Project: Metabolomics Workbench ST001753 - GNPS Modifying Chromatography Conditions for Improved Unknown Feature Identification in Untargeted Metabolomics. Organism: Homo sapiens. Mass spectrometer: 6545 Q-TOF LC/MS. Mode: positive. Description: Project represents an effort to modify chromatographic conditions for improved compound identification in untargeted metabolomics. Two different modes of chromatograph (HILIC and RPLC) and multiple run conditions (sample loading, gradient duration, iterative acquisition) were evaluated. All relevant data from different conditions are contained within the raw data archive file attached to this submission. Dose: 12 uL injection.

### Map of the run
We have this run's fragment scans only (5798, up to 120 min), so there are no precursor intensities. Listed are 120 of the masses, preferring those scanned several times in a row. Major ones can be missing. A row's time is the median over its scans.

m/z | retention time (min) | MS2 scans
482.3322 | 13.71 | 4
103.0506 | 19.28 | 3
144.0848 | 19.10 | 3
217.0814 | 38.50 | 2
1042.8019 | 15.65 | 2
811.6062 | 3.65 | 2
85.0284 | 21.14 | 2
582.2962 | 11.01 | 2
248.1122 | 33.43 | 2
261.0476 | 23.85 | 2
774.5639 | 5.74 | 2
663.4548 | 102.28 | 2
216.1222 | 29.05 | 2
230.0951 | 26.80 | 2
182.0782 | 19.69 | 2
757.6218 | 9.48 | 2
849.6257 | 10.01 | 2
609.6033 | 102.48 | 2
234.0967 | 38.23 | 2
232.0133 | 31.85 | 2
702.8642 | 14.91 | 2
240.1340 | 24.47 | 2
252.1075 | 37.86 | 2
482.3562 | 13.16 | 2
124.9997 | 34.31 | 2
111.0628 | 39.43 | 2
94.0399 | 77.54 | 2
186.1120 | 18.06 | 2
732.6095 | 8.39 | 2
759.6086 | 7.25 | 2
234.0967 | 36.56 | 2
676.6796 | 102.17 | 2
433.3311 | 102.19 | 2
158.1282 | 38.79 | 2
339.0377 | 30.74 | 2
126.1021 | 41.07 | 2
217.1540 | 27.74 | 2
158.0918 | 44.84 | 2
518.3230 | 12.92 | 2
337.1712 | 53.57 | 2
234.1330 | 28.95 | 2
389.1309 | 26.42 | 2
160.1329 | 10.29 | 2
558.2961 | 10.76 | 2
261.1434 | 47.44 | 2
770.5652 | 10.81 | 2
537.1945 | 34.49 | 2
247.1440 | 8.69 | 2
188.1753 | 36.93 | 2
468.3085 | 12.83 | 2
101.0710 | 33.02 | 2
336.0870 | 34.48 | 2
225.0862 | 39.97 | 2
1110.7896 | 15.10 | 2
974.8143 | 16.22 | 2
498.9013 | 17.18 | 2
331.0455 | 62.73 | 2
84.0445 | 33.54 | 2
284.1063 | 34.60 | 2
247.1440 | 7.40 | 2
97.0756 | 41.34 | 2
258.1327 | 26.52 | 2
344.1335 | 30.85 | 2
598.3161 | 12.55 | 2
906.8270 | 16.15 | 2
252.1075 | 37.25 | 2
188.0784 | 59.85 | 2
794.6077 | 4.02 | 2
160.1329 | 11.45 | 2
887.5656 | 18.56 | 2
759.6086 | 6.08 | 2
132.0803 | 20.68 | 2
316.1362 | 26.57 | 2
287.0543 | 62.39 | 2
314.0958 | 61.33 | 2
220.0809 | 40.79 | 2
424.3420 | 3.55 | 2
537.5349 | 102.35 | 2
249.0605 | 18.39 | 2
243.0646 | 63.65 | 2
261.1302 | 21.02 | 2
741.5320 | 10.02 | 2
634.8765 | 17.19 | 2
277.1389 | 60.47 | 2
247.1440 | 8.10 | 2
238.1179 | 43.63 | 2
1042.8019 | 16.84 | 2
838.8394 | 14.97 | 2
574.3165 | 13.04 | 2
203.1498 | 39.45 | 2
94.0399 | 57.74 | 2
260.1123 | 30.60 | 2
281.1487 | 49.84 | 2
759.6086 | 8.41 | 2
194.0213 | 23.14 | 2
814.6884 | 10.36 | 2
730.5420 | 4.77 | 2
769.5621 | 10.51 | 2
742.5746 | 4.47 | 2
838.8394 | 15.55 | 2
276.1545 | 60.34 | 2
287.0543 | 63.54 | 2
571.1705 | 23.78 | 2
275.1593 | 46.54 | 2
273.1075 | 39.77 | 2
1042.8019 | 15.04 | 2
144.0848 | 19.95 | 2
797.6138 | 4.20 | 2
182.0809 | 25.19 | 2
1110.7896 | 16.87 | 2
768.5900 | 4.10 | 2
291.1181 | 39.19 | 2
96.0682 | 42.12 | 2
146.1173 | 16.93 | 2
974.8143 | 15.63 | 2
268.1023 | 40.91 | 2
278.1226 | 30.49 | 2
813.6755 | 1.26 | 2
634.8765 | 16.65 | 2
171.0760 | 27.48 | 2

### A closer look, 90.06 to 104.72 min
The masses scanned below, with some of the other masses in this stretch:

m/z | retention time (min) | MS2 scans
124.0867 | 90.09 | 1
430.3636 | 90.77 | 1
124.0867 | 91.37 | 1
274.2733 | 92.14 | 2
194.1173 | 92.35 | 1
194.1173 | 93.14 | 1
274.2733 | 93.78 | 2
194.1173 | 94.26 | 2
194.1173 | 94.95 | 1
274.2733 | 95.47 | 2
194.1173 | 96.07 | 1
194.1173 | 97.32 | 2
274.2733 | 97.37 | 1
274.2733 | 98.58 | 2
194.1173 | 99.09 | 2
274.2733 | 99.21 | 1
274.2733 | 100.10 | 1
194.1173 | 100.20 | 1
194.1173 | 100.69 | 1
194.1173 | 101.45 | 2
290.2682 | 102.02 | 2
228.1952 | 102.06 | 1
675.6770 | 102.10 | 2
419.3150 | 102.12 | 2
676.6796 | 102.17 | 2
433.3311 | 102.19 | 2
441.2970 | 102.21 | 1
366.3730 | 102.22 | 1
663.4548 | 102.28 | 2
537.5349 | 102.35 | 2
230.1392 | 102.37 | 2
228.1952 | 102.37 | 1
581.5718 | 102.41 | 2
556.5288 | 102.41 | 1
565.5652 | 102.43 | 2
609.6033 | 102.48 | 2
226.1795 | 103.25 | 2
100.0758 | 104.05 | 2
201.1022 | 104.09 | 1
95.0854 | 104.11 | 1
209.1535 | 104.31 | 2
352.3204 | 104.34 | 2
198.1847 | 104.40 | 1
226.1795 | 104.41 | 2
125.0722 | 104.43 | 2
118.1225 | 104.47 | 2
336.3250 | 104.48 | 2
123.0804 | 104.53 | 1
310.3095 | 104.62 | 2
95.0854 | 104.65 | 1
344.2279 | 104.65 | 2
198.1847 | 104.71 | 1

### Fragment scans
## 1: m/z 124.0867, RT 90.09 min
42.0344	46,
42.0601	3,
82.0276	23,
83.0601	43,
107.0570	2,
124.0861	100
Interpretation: The ion is C6H10N3+. Confidence 1.00. Class: Organonitrogen compounds.
Assigned peaks:
42.0344: C2H4N+ (C4H6N2 lost)
83.0601: C4H7N2+ (C2H3N lost)
124.0861: precursor

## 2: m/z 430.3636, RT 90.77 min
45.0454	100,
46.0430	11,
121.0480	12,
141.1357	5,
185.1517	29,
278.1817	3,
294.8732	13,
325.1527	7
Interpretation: Tentative formulas, best first: C23H48N3O4+, score 0.30.

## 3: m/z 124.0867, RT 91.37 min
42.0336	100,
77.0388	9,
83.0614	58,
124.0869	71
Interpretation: The ion is C6H10N3+. Confidence 1.00. Class: Organonitrogen compounds.
Assigned peaks:
42.0336: C2H4N+ (C4H6N2 lost)
83.0614: C4H7N2+ (C2H3N lost)
124.0869: precursor

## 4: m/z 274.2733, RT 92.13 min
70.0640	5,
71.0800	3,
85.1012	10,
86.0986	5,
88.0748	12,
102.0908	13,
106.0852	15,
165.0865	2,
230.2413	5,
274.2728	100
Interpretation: Tentatively Lauryldiethanolamine, CCCCCCCCCCCCN(CCO)CCO or a related isomer (C16H35NO2, [M+H]+). Confidence 0.61.
Assigned peaks:
70.0640: C4H8N+
85.1012: C6H13+ (C10H23NO2 lost)
88.0748: C4H10NO+ (C12H26O lost)
102.0908: C5H12NO+ (C11H24O lost)
106.0852: C4H12NO2+ (C12H24 lost)
274.2728: precursor

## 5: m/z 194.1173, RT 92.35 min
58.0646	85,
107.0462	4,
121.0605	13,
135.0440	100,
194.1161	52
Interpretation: [M]+ of C11H16NO2; best candidate, uncertain: (4-carboxyphenyl)methyl-trimethylazanium, C[N+](C)(C)Cc1ccc(C(=O)O)cc1. Confidence 0.57.
Assigned peaks:
58.0646: C3H8N+ (C8H8O2 lost)
135.0440: C8H7O2+ (C3H9N lost)
194.1161: precursor
Candidates for C11H16NO2 [M]+, with the chance of each:
(4-carboxyphenyl)methyl-trimethylazanium, C[N+](C)(C)Cc1ccc(C(=O)O)cc1: 57%
(3-carboxyphenyl)methyl-trimethylazanium, C[N+](C)(C)Cc1cccc(C(=O)O)c1: 6%
something else: 37%

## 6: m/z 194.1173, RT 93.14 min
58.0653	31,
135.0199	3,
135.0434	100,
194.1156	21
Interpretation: Ion C11H16NO2+, likely [M+H]+ of C11H15NO2; structure open. Confidence 0.93.
Assigned peaks:
58.0653: C3H8N+ (C8H8O2 lost)
135.0434: C8H7O2+ (C3H9N lost)
194.1156: precursor
Candidates for C11H15NO2 [M+H]+, with the chance of each:
1,3-Benzodioxolylbutanamine, CCC(N)Cc1ccc2c(c1)OCO2: 9%
CNC(C)Cc1cccc(C(=O)O)c1 (in silico): 6%
3-[[ethyl(methyl)amino]methyl]benzoic acid, CCN(C)Cc1cccc(C(=O)O)c1: 6%
something else: 79%

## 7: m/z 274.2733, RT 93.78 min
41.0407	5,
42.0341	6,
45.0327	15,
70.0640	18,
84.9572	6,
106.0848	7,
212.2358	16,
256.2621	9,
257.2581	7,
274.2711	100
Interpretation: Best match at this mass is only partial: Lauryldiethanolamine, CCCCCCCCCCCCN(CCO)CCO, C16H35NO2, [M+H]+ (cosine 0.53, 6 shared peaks). Tentative formulas, best first: C16H36NO2+, score 0.82. If right, neutral C16H35NO2, [M+H]+. If C16H36NO2+: fragments: 256.2621 C16H34NO+, 212.2358 C14H30N+, 45.0327 C2H5O+, 42.0341 C2H4N+. Neutral losses: H2O to 256.2621.

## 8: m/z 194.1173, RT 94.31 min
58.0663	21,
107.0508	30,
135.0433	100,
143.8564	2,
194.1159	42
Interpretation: The ion is C11H16NO2+. This scan alone may not settle the call. Confidence 0.98.
Assigned peaks:
135.0433: C8H7O2+ (C3H9N lost)
194.1159: precursor

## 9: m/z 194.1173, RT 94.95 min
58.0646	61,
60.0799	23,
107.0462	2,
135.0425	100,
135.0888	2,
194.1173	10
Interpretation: The ion is C11H16NO2+. This scan alone may not settle the call. Much of the strong signal is not assigned to this ion.

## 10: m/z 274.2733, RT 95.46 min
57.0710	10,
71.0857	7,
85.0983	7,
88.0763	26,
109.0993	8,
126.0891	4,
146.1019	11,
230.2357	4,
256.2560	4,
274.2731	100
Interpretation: The ion is C16H36NO2+.

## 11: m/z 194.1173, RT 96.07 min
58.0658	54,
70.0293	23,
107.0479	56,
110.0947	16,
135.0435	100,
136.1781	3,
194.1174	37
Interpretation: [M]+ of C11H16NO2; best candidate, uncertain: (4-carboxyphenyl)methyl-trimethylazanium, C[N+](C)(C)Cc1ccc(C(=O)O)cc1. Confidence 0.55.
Assigned peaks:
58.0658: C3H8N+ (C8H8O2 lost)
70.0293: C3H4NO+ (C8H12O lost)
135.0435: C8H7O2+ (C3H9N lost)
194.1174: precursor
Candidates for C11H16NO2 [M]+, with the chance of each:
(4-carboxyphenyl)methyl-trimethylazanium, C[N+](C)(C)Cc1ccc(C(=O)O)cc1: 55%
(3-carboxyphenyl)methyl-trimethylazanium, C[N+](C)(C)Cc1cccc(C(=O)O)c1: 6%
something else: 39%

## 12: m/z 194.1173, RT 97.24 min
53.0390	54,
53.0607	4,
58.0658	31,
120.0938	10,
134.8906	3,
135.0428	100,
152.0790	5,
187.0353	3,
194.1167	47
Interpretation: The ion is C11H16NO2+. This scan alone may not settle the call.

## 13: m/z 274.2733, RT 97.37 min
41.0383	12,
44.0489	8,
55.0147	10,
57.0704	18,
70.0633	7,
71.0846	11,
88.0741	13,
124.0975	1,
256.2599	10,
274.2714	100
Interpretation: Small ions: 71.0846 C5H11+, 57.0704 C4H9+, 44.0489 C2H6N+, 41.0383 C3H5+.

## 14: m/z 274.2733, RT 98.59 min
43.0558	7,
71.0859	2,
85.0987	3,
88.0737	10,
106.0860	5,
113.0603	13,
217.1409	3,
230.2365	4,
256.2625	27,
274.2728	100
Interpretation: The ion is C16H36NO2+.

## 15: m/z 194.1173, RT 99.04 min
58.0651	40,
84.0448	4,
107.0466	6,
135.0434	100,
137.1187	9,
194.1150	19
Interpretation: [M]+ of C11H16NO2; best candidate, uncertain: (4-carboxyphenyl)methyl-trimethylazanium, C[N+](C)(C)Cc1ccc(C(=O)O)cc1. Confidence 0.58.
Assigned peaks:
58.0651: C3H8N+ (C8H8O2 lost)
84.0448: C4H6NO+ (C7H10O lost)
135.0434: C8H7O2+ (C3H9N lost)
Candidates for C11H16NO2 [M]+, with the chance of each:
(4-carboxyphenyl)methyl-trimethylazanium, C[N+](C)(C)Cc1ccc(C(=O)O)cc1: 58%
(3-carboxyphenyl)methyl-trimethylazanium, C[N+](C)(C)Cc1cccc(C(=O)O)c1: 6%
something else: 36%

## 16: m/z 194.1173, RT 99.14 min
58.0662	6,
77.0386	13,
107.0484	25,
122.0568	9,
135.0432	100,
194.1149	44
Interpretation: The ion is C11H16NO2+. Confidence 1.00.
Assigned peaks:
77.0386: C6H5+ (C5H11NO2 lost)
107.0484: C7H7O+ (C4H9NO lost)
135.0432: C8H7O2+ (C3H9N lost)

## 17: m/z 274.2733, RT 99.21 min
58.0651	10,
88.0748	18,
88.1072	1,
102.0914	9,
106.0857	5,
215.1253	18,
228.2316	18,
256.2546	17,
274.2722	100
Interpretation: The ion is C16H36NO2+. Confidence 0.99.
Assigned peaks:
58.0651: C3H8N+
88.0748: C4H10NO+ (C12H26O lost)
102.0914: C5H12NO+ (C11H24O lost)
106.0857: C4H12NO2+ (C12H24 lost)
228.2316: C14H30NO+ (C2H6O lost)
274.2722: precursor

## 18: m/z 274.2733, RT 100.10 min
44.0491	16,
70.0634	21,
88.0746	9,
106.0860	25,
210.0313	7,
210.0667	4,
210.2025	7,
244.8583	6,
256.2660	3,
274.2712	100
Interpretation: Small ions: 106.0860 C4H12NO2+, 88.0746 C4H10NO+, 44.0491 C2H6N+.

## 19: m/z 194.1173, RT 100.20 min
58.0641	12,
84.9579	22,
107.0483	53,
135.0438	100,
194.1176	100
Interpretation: The ion is C11H16NO2+. Confidence 0.99.
Assigned peaks:
58.0641: C3H8N+ (C8H8O2 lost)
107.0483: C7H7O+ (C4H9NO lost)
135.0438: C8H7O2+ (C3H9N lost)
194.1176: precursor

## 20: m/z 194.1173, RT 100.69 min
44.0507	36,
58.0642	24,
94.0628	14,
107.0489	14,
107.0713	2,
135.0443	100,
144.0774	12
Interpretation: [M]+ of C11H16NO2; best candidate, uncertain: (4-carboxyphenyl)methyl-trimethylazanium, C[N+](C)(C)Cc1ccc(C(=O)O)cc1. Confidence 0.55.
Assigned peaks:
58.0642: C3H8N+ (C8H8O2 lost)
107.0489: C7H7O+ (C4H9NO lost)
135.0443: C8H7O2+ (C3H9N lost)
Candidates for C11H16NO2 [M]+, with the chance of each:
(4-carboxyphenyl)methyl-trimethylazanium, C[N+](C)(C)Cc1ccc(C(=O)O)cc1: 55%
(3-carboxyphenyl)methyl-trimethylazanium, C[N+](C)(C)Cc1cccc(C(=O)O)c1: 6%
something else: 39%

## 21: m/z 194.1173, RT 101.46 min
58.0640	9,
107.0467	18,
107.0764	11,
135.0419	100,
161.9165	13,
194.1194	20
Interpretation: The ion is C11H16NO2+. Much of the strong signal is not assigned to this ion.

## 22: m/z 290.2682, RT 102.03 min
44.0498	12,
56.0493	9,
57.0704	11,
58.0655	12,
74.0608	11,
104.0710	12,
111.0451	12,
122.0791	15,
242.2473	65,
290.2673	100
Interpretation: Tentatively N,N-bis(2-hydroxyethyl)dodecan-1-amine oxide, CCCCCCCCCCCC[N+]([O-])(CCO)CCO or a related isomer (C16H35NO3, [M+H]+). Confidence 0.56.
Assigned peaks:
44.0498: C2H6N+
56.0493: C3H6N+
57.0704: C4H9+
58.0655: C3H8N+
74.0608: C3H8NO+
104.0710: C4H10NO2+ (C12H26O lost)
242.2473: C15H32NO+ (CH4O2 lost)
290.2673: precursor

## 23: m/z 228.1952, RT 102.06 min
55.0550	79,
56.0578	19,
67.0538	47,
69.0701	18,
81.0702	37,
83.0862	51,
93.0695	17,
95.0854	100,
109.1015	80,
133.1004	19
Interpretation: The ion is C13H26NO2+. Confidence 1.00.
Assigned peaks:
55.0550: C4H7+ (C9H19NO2 lost)
67.0538: C5H7+ (C8H19NO2 lost)
69.0701: C5H9+ (C8H17NO2 lost)
81.0702: C6H9+ (C7H17NO2 lost)
83.0862: C6H11+ (C7H15NO2 lost)
93.0695: C7H9+
95.0854: C7H11+ (C6H15NO2 lost)
109.1015: C8H13+ (C5H13NO2 lost)
133.1004: C10H13+

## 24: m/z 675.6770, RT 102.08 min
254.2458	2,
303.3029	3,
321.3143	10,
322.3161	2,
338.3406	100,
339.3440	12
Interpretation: The ion is C44H87N2O2+. Confidence 0.99. Class: Fatty Acyls.
Assigned peaks:
321.3143: C22H41O+
338.3406: C22H44NO+

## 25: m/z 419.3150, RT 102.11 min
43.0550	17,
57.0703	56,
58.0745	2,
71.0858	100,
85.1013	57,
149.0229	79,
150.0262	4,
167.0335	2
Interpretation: [M+H]+ of Bis(3,5,5-trimethylhexyl) phthalate (C26H42O4); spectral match. C(C(C)CCOC(=O)c1ccccc1C(=O)OCCC(C)CC(C)(C)C)C(C)(C)C Isomers are not excluded.
Assigned peaks:
43.0550: C3H7+
57.0703: C4H9+
71.0858: C5H11+
85.1013: C6H13+
149.0229: C8H5O3+
167.0335: C8H7O4+

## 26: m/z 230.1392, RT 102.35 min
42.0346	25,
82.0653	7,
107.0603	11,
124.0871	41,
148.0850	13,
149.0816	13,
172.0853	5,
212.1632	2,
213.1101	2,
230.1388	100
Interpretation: The ion is C12H16N5+. Confidence 0.94. Class: Diazines.
Assigned peaks:
42.0346: C2H4N+ (C10H12N4 lost)
82.0653: C5H8N+ (C7H8N4 lost)
107.0603: C6H7N2+ (C6H9N3 lost)
124.0871: C6H10N3+ (C6H6N2 lost)
149.0816: C7H9N4+ (C5H7N lost)
230.1388: precursor

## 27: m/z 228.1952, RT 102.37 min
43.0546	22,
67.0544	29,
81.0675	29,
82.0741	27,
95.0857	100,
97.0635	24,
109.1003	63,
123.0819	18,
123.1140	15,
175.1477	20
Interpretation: The ion is C13H26NO2+. Confidence 1.00.
Assigned peaks:
43.0546: C3H7+ (C10H19NO2 lost)
67.0544: C5H7+ (C8H19NO2 lost)
95.0857: C7H11+ (C6H15NO2 lost)
109.1003: C8H13+ (C5H13NO2 lost)
175.1477: C13H19+ (2 H2O + NH3 lost)

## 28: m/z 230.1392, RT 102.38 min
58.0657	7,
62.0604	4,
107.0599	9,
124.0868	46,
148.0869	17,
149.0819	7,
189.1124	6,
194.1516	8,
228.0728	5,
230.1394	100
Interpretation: The ion is C12H16N5+. Confidence 1.00.
Assigned peaks:
58.0657: C3H8N+ (C9H8N4 lost)
107.0599: C6H7N2+ (C6H9N3 lost)
124.0868: C6H10N3+ (C6H6N2 lost)
148.0869: C8H10N3+ (C4H6N2 lost)
149.0819: C7H9N4+ (C5H7N lost)
189.1124: C10H13N4+ (C2H3N lost)
230.1394: precursor

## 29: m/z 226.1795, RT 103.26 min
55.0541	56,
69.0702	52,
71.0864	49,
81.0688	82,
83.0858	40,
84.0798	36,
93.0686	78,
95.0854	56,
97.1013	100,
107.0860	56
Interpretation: The ion is C13H24NO2+. Confidence 1.00.
Assigned peaks:
55.0541: C4H7+ (C9H17NO2 lost)
69.0702: C5H9+ (C8H15NO2 lost)
71.0864: C5H11+ (C8H13NO2 lost)
81.0688: C6H9+ (C7H15NO2 lost)
83.0858: C6H11+ (C7H13NO2 lost)
84.0798: C5H10N+ (C8H14O2 lost)
95.0854: C7H11+ (C6H13NO2 lost)
97.1013: C7H13+ (C6H11NO2 lost)
107.0860: C8H11+ (C5H13NO2 lost)

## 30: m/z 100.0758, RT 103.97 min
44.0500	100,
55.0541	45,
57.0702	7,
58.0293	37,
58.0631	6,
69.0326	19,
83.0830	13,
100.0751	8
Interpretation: Ion C5H10NO+, likely [M+H]+ of C5H9NO; structure open. Confidence 0.97.
Assigned peaks:
44.0500: C2H6N+ (C3H4O lost)
55.0541: C4H7+ (CH3NO lost)
57.0702: C4H9+ (HNCO lost)
58.0293: C2H4NO+ (C3H6 lost)
69.0326: C4H5O+ (CH5N lost)
100.0751: precursor

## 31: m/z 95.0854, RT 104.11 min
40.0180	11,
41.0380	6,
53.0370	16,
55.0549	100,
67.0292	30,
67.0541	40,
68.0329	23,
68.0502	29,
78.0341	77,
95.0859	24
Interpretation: The ion is C7H11+. This scan alone may not settle the call.

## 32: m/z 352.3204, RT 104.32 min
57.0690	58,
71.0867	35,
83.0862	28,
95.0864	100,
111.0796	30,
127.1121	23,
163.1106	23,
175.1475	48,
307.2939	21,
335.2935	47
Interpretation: A weak lead: FA 22:3, C22H38O2, [M+NH4]+. Confidence 0.55.
Assigned peaks:
57.0690: C4H9+
83.0862: C6H11+
95.0864: C7H11+
111.0796: C7H11O+
127.1121: C8H15O+
163.1106: C11H15O+
175.1475: C13H19+
335.2935: C22H39O2+ (NH3 lost)

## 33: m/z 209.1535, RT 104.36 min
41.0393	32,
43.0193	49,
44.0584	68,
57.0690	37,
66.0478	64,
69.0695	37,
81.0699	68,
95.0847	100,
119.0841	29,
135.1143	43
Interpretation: The ion is C13H21O2+. This scan alone may not settle the call.

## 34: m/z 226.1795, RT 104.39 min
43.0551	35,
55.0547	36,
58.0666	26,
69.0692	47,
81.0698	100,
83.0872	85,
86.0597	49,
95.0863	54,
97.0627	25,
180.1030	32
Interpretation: Ion formula probably C13H24NO2+. Confidence 0.86.
Assigned peaks:
43.0551: C3H7+ (C10H17NO2 lost)
55.0547: C4H7+ (C9H17NO2 lost)
69.0692: C5H9+ (C8H15NO2 lost)
81.0698: C6H9+ (C7H15NO2 lost)
86.0597: C4H8NO+ (C9H16O lost)
95.0863: C7H11+ (C6H13NO2 lost)
Candidates for C13H20O2 [M+NH4]+, with the chance of each:
CC(=O)C=CC12OC1(C)CCCC2(C)C: 21%
CC(=O)C=CC12OC(CC1C)CC2(C)C: 3%
something else: 76%

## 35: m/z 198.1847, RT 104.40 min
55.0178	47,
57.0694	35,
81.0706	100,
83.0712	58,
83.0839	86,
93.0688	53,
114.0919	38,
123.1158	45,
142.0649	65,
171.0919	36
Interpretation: A weak lead: FA 12:1 amide, C12H23NO, [M+H]+. Confidence 0.50.
Assigned peaks:
55.0178: C3H3O+ (C9H21N lost)
57.0694: C4H9+ (C8H15NO lost)
81.0706: C6H9+ (C6H15NO lost)
93.0688: C7H9+
114.0919: C6H12NO+ (C6H12 lost)
123.1158: C9H15+ (C3H9NO lost)

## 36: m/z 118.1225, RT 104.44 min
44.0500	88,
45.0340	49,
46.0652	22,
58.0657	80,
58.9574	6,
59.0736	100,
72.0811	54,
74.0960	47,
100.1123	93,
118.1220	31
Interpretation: Likely N,N-Diethylethanolamine, CCN(CC)CCO (C6H15NO, [M+H]+). Confidence 0.80. Class: Organonitrogen compounds.
Assigned peaks:
44.0500: C2H6N+ (C4H10O lost)
45.0340: C2H5O+ (C4H11N lost)
46.0652: C2H8N+ (C4H8O lost)
58.0657: C3H8N+ (C3H8O lost)
72.0811: C4H10N+ (C2H6O lost)
74.0960: C4H12N+ (C2H4O lost)
100.1123: C6H14N+ (H2O lost)
118.1220: precursor
Candidates for C6H15NO [M+H]+, with the chance of each:
N,N-Diethylethanolamine, CCN(CC)CCO: 80%
something else: 20%

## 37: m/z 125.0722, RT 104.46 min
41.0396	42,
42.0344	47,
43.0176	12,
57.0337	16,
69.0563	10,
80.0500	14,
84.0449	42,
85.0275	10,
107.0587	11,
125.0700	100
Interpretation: Ion formula probably C6H9N2O+. Confidence 0.67.
Assigned peaks:
41.0396: C3H5+ (C3H4N2O lost)
42.0344: C2H4N+ (C4H5NO lost)
43.0176: C2H3O+ (C4H6N2 lost)
57.0337: C3H5O+ (C3H4N2 lost)
80.0500: C5H6N+ (CH3NO lost)
84.0449: C4H6NO+ (C2H3N lost)
125.0700: precursor

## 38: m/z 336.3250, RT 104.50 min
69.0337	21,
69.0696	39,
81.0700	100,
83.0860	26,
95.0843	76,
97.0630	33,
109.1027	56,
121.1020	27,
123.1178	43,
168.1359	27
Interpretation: The ion is C22H42NO+. Confidence 0.97.
Assigned peaks:
69.0337: C4H5O+
69.0696: C5H9+
81.0700: C6H9+
83.0860: C6H11+
121.1020: C9H13+
123.1178: C9H15+

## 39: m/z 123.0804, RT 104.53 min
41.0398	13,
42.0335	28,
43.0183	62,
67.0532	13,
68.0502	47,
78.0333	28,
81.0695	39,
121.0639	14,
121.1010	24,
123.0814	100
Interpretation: Ion formula probably C8H11O+.

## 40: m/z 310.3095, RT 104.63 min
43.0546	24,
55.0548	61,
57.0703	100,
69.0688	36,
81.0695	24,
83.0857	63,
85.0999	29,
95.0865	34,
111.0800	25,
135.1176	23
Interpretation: Ion formula probably C20H40NO+. Confidence 0.83.
Assigned peaks:
43.0546: C3H7+
55.0548: C4H7+
57.0703: C4H9+
69.0688: C5H9+
81.0695: C6H9+
83.0857: C6H11+
95.0865: C7H11+
111.0800: C7H11O+ (C13H29N lost)
135.1176: C10H15+

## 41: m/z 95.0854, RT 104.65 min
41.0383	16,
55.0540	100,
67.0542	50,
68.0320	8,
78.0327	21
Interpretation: The ion is C7H11+. Confidence 0.98.
Assigned peaks:
41.0383: C3H5+ (C4H6 lost)
55.0540: C4H7+ (C3H4 lost)
67.0542: C5H7+ (C2H4 lost)

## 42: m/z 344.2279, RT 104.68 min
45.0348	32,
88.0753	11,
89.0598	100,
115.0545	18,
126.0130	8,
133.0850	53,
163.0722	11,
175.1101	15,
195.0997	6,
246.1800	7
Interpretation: [M+NH4]+ of C14H30O8: heptaethylene glycol, OCCOCCOCCOCCOCCOCCOCCO. Confidence 0.91. Class: Organooxygen compounds. This scan alone may not settle the call.
Assigned peaks:
89.0598: C4H9O2+ from *CCOCCO
115.0545: C9H7+
133.0850: C6H13O3+ from *CCOCCOCCO
Candidates for C14H30O8 [M+NH4]+, with the chance of each:
heptaethylene glycol, OCCOCCOCCOCCOCCOCCOCCO: 91%
something else: 9%

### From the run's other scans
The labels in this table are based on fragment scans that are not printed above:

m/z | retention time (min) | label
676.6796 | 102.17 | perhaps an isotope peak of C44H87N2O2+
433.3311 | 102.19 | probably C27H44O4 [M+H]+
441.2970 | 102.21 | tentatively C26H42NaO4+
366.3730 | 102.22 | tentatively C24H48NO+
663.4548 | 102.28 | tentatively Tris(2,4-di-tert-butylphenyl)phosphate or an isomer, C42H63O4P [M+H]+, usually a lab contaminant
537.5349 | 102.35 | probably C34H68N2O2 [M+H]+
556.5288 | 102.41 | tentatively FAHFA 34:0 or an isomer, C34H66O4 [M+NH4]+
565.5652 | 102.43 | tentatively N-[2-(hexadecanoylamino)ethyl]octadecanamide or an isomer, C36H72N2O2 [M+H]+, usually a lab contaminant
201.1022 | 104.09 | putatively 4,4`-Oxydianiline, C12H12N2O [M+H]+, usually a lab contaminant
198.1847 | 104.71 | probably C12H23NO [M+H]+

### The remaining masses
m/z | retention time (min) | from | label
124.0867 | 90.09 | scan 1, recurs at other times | C6H10N3+ (perhaps background, or a peak's tail)
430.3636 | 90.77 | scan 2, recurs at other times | unknown (perhaps background, or a peak's tail)
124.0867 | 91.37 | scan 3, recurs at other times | C6H10N3+ (perhaps background, or a peak's tail)
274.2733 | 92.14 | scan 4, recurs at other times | tentatively Lauryldiethanolamine or an isomer, C16H35NO2 [M+H]+, usually a lab contaminant (perhaps background, or a peak's tail)
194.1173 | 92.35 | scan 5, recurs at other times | tentatively (4-carboxyphenyl)methyl-trimethylazanium, C11H16NO2 [M]+, usually a lab contaminant (perhaps background, or a peak's tail)
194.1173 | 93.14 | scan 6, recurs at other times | probably C11H15NO2 [M+H]+ (perhaps background, or a peak's tail)
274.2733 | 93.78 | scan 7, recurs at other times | unknown (perhaps background, or a peak's tail)
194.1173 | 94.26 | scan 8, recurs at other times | probably C11H16NO2+ (perhaps background, or a peak's tail)
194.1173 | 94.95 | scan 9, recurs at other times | probably C11H16NO2+ (the spectrum may be mixed) (perhaps background, or a peak's tail)
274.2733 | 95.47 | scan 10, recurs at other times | probably C16H36NO2+ (perhaps background, or a peak's tail)
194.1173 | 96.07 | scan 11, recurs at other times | tentatively (4-carboxyphenyl)methyl-trimethylazanium, C11H16NO2 [M]+, usually a lab contaminant (perhaps background, or a peak's tail)
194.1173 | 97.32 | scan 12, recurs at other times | probably C11H16NO2+ (perhaps background, or a peak's tail)
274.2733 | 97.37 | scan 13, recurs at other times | unknown (perhaps background, or a peak's tail)
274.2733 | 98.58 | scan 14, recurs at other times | probably C16H36NO2+ (perhaps background, or a peak's tail)
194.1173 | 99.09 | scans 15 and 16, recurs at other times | tentatively (4-carboxyphenyl)methyl-trimethylazanium, C11H16NO2 [M]+, usually a lab contaminant (perhaps background, or a peak's tail)
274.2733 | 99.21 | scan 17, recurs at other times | C16H36NO2+ (perhaps background, or a peak's tail)
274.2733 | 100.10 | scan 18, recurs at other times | unknown (perhaps background, or a peak's tail)
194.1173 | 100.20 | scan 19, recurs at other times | C11H16NO2+ (perhaps background, or a peak's tail)
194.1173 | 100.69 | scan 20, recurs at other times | tentatively (4-carboxyphenyl)methyl-trimethylazanium, C11H16NO2 [M]+, usually a lab contaminant (perhaps background, or a peak's tail)
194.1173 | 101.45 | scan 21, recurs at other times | probably C11H16NO2+ (the spectrum may be mixed) (perhaps background, or a peak's tail)
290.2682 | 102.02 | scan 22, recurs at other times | tentatively N,N-bis(2-hydroxyethyl)dodecan-1-amine oxide or an isomer, C16H35NO3 [M+H]+, usually a lab contaminant (perhaps background, or a peak's tail)
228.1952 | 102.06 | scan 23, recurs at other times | C13H26NO2+ (perhaps background, or a peak's tail)
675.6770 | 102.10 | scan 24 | C44H87N2O2+
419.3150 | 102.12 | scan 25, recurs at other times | putatively Bis(3,5,5-trimethylhexyl) phthalate or an isomer, C26H42O4 [M+H]+, usually a lab contaminant (perhaps background, or a peak's tail)
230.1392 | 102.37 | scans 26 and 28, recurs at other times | C12H16N5+ (perhaps background, or a peak's tail)
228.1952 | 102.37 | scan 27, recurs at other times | C13H26NO2+ (perhaps background, or a peak's tail)
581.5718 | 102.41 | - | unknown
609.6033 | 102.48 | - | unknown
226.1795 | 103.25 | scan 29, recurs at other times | C13H24NO2+ (perhaps background, or a peak's tail)
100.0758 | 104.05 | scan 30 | probably C5H9NO [M+H]+
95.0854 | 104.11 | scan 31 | probably C7H11+
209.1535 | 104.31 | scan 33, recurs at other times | probably C13H21O2+ (perhaps background, or a peak's tail)
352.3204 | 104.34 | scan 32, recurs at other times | tentatively FA 22:3, C22H38O2 [M+NH4]+ (perhaps background, or a peak's tail)
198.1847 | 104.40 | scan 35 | tentatively FA 12:1 amide, C12H23NO [M+H]+, usually a lab contaminant
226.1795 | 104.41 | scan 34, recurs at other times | tentatively C13H24NO2+ (perhaps background, or a peak's tail)
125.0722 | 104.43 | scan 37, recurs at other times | tentatively C6H9N2O+ (perhaps background, or a peak's tail)
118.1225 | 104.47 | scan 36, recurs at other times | likely N,N-Diethylethanolamine, C6H15NO [M+H]+, usually a lab contaminant (perhaps background, or a peak's tail)
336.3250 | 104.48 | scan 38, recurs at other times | C22H42NO+ (perhaps background, or a peak's tail)
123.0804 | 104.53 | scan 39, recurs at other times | tentatively C8H11O+ (perhaps background, or a peak's tail)
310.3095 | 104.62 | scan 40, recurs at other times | tentatively C20H40NO+ (perhaps background, or a peak's tail)
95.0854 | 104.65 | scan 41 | C7H11+
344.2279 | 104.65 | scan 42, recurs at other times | likely heptaethylene glycol, C14H30O8 [M+NH4]+, usually a lab contaminant (perhaps background, or a peak's tail)